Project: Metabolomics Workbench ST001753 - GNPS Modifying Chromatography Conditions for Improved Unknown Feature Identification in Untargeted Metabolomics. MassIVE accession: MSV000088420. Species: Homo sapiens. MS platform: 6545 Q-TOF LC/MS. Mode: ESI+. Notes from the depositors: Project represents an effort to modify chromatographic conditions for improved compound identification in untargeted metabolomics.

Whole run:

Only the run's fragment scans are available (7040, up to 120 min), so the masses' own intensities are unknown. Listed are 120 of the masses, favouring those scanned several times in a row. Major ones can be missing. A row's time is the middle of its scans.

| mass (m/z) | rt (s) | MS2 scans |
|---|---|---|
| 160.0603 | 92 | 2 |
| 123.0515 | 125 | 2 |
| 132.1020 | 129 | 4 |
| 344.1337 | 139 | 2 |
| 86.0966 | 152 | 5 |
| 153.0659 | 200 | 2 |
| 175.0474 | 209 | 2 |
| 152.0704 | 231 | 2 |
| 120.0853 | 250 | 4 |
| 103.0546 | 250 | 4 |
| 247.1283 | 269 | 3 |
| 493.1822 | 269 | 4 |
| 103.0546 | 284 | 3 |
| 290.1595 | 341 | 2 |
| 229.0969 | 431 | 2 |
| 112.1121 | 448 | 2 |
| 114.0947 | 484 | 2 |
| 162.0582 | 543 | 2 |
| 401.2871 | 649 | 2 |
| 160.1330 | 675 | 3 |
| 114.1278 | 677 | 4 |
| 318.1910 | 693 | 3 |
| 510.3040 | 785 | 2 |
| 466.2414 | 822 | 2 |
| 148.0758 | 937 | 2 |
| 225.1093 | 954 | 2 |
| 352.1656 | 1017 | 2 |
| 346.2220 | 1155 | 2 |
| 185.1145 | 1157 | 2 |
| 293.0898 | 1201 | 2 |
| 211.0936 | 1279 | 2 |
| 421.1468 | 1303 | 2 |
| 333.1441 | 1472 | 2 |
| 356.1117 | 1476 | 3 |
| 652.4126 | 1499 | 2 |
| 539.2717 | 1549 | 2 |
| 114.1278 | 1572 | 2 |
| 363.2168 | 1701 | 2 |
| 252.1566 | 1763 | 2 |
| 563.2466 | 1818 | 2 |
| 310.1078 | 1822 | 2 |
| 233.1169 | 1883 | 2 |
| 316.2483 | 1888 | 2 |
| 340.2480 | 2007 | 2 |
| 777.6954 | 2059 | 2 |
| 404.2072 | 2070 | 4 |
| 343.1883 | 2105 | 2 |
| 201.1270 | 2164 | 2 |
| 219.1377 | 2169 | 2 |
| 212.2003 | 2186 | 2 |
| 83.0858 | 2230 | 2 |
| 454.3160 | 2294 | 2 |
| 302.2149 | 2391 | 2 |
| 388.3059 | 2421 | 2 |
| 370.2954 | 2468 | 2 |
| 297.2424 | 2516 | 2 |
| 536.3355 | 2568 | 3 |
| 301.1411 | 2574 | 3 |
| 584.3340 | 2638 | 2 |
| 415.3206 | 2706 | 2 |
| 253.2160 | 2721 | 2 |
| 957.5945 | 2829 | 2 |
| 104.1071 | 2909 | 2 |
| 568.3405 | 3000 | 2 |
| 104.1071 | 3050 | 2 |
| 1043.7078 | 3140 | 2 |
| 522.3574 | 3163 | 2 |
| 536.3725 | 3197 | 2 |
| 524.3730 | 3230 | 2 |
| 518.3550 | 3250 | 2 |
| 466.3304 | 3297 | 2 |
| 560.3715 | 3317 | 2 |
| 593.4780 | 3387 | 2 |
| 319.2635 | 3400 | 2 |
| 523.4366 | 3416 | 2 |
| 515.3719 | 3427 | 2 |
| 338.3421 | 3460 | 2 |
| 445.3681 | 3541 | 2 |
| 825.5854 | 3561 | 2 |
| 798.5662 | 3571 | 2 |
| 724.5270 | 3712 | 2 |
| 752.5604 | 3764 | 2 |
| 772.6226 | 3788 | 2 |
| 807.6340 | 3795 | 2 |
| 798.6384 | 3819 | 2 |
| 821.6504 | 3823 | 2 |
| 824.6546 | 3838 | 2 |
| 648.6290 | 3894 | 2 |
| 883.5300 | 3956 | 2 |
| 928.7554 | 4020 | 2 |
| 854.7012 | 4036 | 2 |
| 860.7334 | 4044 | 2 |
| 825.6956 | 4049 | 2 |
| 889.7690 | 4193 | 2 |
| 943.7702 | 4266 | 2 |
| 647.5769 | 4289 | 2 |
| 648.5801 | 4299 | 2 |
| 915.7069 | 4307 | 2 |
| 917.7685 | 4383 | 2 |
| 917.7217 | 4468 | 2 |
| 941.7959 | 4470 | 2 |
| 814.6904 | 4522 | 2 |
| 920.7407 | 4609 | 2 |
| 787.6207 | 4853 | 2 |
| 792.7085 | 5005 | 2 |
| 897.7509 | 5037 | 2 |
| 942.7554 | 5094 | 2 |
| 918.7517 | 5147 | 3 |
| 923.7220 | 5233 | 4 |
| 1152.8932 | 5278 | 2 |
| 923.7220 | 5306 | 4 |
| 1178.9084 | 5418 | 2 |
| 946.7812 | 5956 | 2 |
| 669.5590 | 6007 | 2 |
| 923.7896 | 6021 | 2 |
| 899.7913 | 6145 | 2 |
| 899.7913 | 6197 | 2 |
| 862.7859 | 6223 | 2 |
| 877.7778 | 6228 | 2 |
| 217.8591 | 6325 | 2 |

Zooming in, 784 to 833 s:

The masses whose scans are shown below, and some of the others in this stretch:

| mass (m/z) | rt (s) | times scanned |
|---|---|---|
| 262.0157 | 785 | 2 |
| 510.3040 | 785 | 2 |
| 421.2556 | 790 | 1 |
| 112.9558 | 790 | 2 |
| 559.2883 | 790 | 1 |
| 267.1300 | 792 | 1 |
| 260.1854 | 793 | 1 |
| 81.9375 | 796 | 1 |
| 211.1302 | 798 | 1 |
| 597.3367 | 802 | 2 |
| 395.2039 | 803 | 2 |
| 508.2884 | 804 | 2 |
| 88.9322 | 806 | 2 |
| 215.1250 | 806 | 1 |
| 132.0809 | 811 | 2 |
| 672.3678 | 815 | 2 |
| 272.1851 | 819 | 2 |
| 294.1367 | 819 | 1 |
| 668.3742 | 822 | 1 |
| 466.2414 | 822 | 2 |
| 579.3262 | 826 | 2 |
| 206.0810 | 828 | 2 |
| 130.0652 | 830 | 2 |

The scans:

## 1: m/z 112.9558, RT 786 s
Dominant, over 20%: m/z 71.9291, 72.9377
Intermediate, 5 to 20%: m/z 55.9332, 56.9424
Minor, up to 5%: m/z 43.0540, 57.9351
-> Reads as inorganic or metal-containing ion. Estimated probability 0.80.

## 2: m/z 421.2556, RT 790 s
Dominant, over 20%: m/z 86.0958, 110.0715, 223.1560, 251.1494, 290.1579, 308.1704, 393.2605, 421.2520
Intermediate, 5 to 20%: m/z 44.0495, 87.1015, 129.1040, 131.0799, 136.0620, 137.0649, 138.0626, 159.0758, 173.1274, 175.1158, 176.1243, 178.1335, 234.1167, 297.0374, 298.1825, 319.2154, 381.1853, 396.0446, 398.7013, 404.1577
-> Best ion formula, uncertain: C20H33N6O4+. Estimated probability 0.80. Likely class: Carboxylic acids and derivatives.
Annotated peaks: 44.0495 C2H6N+; 86.0958 C5H12N+; 110.0715 C5H8N3+; 136.0620 C5H6N5+; 159.0758 C6H11N2O3+; 173.1274 C8H17N2O2+; 178.1335 C10H16N3+; 223.1560 C13H21NO2+•; 251.1494 C12H19N4O2+; 308.1704 C14H22N5O3+; 393.2605 C19H33N6O3+ loss of CO; 421.2520 precursor

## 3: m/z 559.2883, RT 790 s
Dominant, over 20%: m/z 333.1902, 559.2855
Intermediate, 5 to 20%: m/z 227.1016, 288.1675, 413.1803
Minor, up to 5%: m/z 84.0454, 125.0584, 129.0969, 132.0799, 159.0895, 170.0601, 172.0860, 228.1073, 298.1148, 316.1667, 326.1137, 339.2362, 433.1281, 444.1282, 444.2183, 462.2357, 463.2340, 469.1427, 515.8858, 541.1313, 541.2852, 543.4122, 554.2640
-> Best ion formula, uncertain: C27H39N6O7+. Estimated probability 0.61.
Annotated peaks: 132.0799 C9H10N+; 170.0601 C11H8NO+; 172.0860 C10H10N3+; 227.1016 C10H15N2O4+; 298.1148 C11H16N5O5+; 326.1137 C17H16N3O4+; 413.1803 C21H25N4O5+; 463.2340 C26H31N4O4+; 559.2855 precursor

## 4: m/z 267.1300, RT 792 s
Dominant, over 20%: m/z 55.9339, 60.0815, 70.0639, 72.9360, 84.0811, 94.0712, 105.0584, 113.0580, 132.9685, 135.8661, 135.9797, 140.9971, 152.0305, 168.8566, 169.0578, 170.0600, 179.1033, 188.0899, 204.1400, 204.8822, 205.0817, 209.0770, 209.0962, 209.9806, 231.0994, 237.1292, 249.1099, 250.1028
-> Precursor loses NH3 to 250.1028. Low-mass fragments fit 84.0811 C5H10N+.

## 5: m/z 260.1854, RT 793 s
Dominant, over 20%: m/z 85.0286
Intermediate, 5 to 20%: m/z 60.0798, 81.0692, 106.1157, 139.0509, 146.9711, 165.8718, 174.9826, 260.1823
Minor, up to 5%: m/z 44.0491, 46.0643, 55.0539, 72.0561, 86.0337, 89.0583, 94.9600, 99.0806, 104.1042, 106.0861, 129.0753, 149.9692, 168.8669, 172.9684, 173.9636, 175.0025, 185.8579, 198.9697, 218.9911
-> The ion is C13H26NO4+. Estimated probability 0.99.
Annotated peaks: 60.0798 C3H10N+; 81.0692 C6H9+; 85.0286 C4H5O2+; 106.0861 C4H12NO2+; 260.1823 precursor

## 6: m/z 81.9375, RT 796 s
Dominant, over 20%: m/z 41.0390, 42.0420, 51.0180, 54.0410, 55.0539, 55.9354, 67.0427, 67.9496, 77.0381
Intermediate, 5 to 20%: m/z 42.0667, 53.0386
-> Unknown.

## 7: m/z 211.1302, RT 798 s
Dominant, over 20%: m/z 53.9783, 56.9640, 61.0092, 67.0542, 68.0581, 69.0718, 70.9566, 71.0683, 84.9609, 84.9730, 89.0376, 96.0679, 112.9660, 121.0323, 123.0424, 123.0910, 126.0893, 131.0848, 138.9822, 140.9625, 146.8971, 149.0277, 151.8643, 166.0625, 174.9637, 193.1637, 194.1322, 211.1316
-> No confident match or formula.

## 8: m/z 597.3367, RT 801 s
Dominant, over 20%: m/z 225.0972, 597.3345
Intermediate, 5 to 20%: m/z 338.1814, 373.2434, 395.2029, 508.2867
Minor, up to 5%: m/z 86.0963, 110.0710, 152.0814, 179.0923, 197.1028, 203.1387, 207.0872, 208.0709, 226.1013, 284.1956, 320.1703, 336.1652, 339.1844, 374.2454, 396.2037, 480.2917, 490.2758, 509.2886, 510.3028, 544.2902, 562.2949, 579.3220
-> Ion C26H45N8O8+, likely [M+H]+ of C26H44N8O8; structure open. Estimated probability 0.91.
Annotated peaks: 86.0963 C5H12N+; 110.0710 C5H8N3+; 197.1028 C8H13N4O2+; 203.1387 C9H19N2O3+; 208.0709 C9H10N3O3+; 284.1956 C14H26N3O3+; 395.2029 C17H27N6O5+; 480.2917 C22H38N7O5+; 508.2867 C23H38N7O6+ loss of C3H7NO2; 579.3220 C26H43N8O7+ loss of H2O; 597.3345 precursor

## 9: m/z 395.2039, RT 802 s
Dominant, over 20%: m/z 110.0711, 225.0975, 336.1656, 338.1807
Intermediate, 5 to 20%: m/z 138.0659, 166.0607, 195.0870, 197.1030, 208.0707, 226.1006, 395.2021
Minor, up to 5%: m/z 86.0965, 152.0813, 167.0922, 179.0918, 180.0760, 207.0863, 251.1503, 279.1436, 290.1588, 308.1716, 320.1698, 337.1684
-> Ion C17H27N6O5+, likely [M+H]+ of C17H26N6O5; structure open. Estimated probability 0.75.
Annotated peaks: 86.0965 C5H12N+; 110.0711 C5H8N3+; 138.0659 C6H8N3O+; 166.0607 C7H8N3O2+; 195.0870 C8H11N4O2+; 197.1030 C8H13N4O2+; 208.0707 C9H10N3O3+; 225.0975 C9H13N4O3+; 320.1698 C15H22N5O3+ loss of C2H5NO2; 336.1656 C15H22N5O4+ loss of C2H5NO; 338.1807 C15H24N5O4+ loss of C2H3NO; 395.2021 precursor

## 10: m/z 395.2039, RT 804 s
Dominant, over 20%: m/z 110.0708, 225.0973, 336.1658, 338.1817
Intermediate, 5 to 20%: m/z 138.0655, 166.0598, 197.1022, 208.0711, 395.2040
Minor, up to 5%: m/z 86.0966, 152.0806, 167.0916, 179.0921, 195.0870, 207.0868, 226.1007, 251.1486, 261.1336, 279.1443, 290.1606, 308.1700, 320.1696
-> Ion C17H27N6O5+, likely [M+H]+ of C17H26N6O5; structure open. Estimated probability 0.75.
Annotated peaks: 110.0708 C5H8N3+; 138.0655 C6H8N3O+; 166.0598 C7H8N3O2+; 179.0921 C8H11N4O+; 195.0870 C8H11N4O2+; 197.1022 C8H13N4O2+; 208.0711 C9H10N3O3+; 225.0973 C9H13N4O3+; 290.1606 C14H20N5O2+; 320.1696 C15H22N5O3+ loss of C2H5NO2; 336.1658 C15H22N5O4+ loss of C2H5NO; 338.1817 C15H24N5O4+ loss of C2H3NO; 395.2040 precursor

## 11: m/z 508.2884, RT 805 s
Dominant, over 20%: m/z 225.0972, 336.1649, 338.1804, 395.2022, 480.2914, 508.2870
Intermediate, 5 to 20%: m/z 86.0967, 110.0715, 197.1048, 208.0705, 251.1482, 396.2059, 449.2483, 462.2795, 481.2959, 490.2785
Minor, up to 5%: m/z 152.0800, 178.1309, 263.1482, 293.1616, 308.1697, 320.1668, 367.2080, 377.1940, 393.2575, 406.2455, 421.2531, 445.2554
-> Ion C23H38N7O6+, likely [M+H]+ of C23H37N7O6; structure open. Estimated probability 0.98.
Annotated peaks: 86.0967 C5H12N+; 110.0715 C5H8N3+; 208.0705 C9H10N3O3+; 225.0972 C9H13N4O3+; 251.1482 C11H23O6+; 320.1668 C10H22N7O5+; 336.1649 C15H22N5O4+; 338.1804 C15H24N5O4+; 395.2022 C17H27N6O5+; 449.2483 C21H33N6O5+ loss of C2H5NO; 462.2795 C22H36N7O4+ loss of CH2O2; 480.2914 C22H38N7O5+ loss of CO; 490.2785 C23H36N7O5+ loss of H2O; 508.2870 precursor

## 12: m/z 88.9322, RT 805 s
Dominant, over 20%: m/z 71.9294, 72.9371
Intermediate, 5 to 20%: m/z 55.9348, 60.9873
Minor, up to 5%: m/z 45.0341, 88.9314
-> Reads as inorganic or metal-containing ion. Estimated probability 0.80.

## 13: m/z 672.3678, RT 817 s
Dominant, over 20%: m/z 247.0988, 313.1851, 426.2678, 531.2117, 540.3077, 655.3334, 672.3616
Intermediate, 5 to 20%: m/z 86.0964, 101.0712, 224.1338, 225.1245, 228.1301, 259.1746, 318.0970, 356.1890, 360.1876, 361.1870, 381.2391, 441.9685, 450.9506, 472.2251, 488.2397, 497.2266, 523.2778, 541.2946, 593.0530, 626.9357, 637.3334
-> Low-mass fragments fit 101.0712 C4H9N2O+, 86.0964 C5H12N+.

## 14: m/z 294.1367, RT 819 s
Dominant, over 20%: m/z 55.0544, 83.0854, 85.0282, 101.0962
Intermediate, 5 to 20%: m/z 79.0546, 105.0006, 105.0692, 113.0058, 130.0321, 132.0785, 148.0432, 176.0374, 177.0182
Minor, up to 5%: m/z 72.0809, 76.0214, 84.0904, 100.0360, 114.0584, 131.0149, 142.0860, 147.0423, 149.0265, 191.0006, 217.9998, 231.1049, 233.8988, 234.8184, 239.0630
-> Ion C12H24NO5S+, likely [M+H]+ of C12H23NO5S; structure open. Estimated probability 0.75.
Candidates for C12H23NO5S [M+H]+, with the chance of each: NC(CSCCC(=O)OCCCCCCO)C(=O)O (in silico) (18%); other (82%)
Annotated peaks: 55.0544 C4H7+; 79.0546 C6H7+; 83.0854 C6H11+; 85.0282 C4H5O2+; 101.0962 C6H13O+; 105.0006 C3H5O2S+; 105.0692 C8H9+; 113.0058 C5H5OS+; 130.0321 C5H8NOS+; 131.0149 C5H7O2S+; 148.0432 C5H10NO2S+; 149.0265 C5H9O3S+; 176.0374 C6H10NO3S+; 231.1049 C11H19O3S+ loss of CH5NO2

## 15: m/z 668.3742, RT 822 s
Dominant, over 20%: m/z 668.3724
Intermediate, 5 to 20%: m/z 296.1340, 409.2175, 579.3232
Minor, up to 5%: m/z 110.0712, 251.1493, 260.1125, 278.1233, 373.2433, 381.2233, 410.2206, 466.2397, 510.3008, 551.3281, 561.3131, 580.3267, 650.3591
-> Ion C29H50N9O9+, likely [M+H]+ of C29H49N9O9; structure open. Estimated probability 0.87.
Annotated peaks: 110.0712 C5H8N3+; 466.2397 C20H32N7O6+; 551.3281 C25H43N8O6+; 561.3131 C26H41N8O6+; 579.3232 C26H43N8O7+ loss of C3H7NO2; 650.3591 C29H48N9O8+ loss of H2O; 668.3724 precursor

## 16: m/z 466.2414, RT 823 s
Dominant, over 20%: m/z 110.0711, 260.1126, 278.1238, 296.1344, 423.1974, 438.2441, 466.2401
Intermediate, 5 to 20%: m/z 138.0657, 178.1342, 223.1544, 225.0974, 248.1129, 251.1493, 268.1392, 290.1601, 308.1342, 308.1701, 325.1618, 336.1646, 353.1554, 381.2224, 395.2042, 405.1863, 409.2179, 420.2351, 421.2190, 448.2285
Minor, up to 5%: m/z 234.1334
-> Ion C20H32N7O6+, likely [M+H]+ of C20H31N7O6; structure open. Estimated probability 0.96. Likely class: Carboxylic acids and derivatives.
Annotated peaks: 110.0711 C5H8N3+; 138.0657 C6H8N3O+; 178.1342 C10H16N3+; 225.0974 C9H13N4O3+; 268.1392 C11H18N5O3+; 278.1238 C12H16N5O3+; 296.1344 C12H18N5O4+; 308.1342 C13H18N5O4+; 308.1701 C14H22N5O3+; 325.1618 C13H21N6O4+; 336.1646 C15H22N5O4+; 353.1554 C14H21N6O5+; 381.2224 C17H29N6O4+ loss of C3H3NO2; 405.1863 C18H25N6O5+ loss of C2H7NO; 409.2179 C18H29N6O5+ loss of C2H3NO; 420.2351 C19H30N7O4+ loss of CH2O2; 421.2190 C19H29N6O5+ loss of CH3NO; 423.1974 C18H27N6O6+ loss of C2H5N; 438.2441 C19H32N7O5+ loss of CO; 448.2285 C20H30N7O5+ loss of H2O; 466.2401 precursor

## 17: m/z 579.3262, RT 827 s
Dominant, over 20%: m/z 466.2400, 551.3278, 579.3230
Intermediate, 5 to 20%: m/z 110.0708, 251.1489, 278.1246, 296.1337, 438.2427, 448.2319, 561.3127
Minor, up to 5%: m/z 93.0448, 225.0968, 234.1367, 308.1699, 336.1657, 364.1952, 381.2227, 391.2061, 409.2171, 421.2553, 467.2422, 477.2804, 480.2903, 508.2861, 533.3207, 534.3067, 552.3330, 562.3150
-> Ion C26H43N8O7+, likely [M+H]+ of C26H42N8O7; structure open. Estimated probability 0.94. Likely class: Carboxylic acids and derivatives.
Annotated peaks: 93.0448 C5H5N2+; 110.0708 C5H8N3+; 278.1246 C12H16N5O3+; 296.1337 C12H18N5O4+; 336.1657 C15H22N5O4+; 381.2227 C17H29N6O4+; 409.2171 C18H29N6O5+; 421.2553 C20H33N6O4+; 466.2400 C20H32N7O6+; 477.2804 C23H37N6O5+; 480.2903 C22H38N7O5+ loss of C4H5NO2; 508.2861 C23H38N7O6+ loss of C3H5NO; 533.3207 C25H41N8O5+ loss of CH2O2; 551.3278 C25H43N8O6+ loss of CO; 561.3127 C26H41N8O6+ loss of H2O; 579.3230 precursor

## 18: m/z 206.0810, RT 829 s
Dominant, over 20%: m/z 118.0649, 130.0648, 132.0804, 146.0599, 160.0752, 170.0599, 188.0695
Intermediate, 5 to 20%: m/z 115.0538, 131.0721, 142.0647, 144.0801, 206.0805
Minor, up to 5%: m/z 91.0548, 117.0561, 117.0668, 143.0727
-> Putatively Indolelactic acid (C11H11NO3, [M+H]+): O=C(O)C(O)Cc1c[nH]c2ccccc12.
Annotated peaks: 115.0538 C9H7+ loss of C2H5NO3; 118.0649 C8H8N+ (*c1c[nH]c2ccccc12); 130.0648 C9H8N+ indolylmethyl (quinolinium); 132.0804 C9H10N+ (*Cc1c[nH]c2ccccc12); 142.0647 C10H8N+ loss of CH2O2 + H2O; 144.0801 C10H10N+ loss of CH2O3; 146.0599 C9H8NO+ loss of C2H4O2; 160.0752 C10H10NO+ loss of CH2O2; 170.0599 C11H8NO+ loss of 2 H2O; 188.0695 C11H10NO2+ loss of H2O; 206.0805 precursor

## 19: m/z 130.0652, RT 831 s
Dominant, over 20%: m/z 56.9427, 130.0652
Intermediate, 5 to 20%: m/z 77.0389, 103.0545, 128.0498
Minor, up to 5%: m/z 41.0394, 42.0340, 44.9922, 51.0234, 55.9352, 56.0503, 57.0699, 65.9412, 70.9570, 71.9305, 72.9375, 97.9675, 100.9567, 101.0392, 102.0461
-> The ion is C9H8N+. Possibly formed in the source. Estimated probability 1.00.
Annotated peaks: 42.0340 C2H4N+ loss of C7H4; 51.0234 C4H3+ loss of C5H5N; 77.0389 C6H5+ loss of C3H3N; 102.0461 C8H6+•; 103.0545 C8H7+ loss of HCN; 130.0652 precursor

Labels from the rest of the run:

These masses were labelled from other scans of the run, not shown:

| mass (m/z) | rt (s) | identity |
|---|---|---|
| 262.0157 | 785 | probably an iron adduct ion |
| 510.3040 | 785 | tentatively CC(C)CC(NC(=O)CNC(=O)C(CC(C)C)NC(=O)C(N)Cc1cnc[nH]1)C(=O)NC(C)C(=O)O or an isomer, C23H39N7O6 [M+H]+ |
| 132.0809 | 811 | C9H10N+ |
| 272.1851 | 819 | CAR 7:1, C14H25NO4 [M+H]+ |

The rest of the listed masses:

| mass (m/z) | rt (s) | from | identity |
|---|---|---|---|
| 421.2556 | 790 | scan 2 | tentatively C20H33N6O4+ |
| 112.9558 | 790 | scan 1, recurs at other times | probably an inorganic or metal-containing ion (perhaps background, or a peak's tail) |
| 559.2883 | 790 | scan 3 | tentatively C27H39N6O7+ |
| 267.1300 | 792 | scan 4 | unassigned |
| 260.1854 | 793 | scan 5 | C13H26NO4+ |
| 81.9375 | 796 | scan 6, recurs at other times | unassigned (perhaps background, or a peak's tail) |
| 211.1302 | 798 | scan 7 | unassigned |
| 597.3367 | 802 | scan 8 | probably C26H44N8O8 [M+H]+ |
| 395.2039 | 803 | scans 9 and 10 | probably C17H26N6O5 [M+H]+ |
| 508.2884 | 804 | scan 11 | probably C23H37N7O6 [M+H]+ |
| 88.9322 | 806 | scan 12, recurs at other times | probably an inorganic or metal-containing ion (perhaps background, or a peak's tail) |
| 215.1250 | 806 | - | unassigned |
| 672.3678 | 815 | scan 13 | unassigned |
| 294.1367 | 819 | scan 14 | probably C12H23NO5S [M+H]+ |
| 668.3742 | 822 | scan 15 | probably C29H49N9O9 [M+H]+ |
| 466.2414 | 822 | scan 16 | probably C20H31N7O6 [M+H]+ |
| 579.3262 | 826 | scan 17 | probably C26H42N8O7 [M+H]+ |
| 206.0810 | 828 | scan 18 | putatively Indolelactic acid, C11H11NO3 [M+H]+ |
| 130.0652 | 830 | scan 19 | C9H8N+ |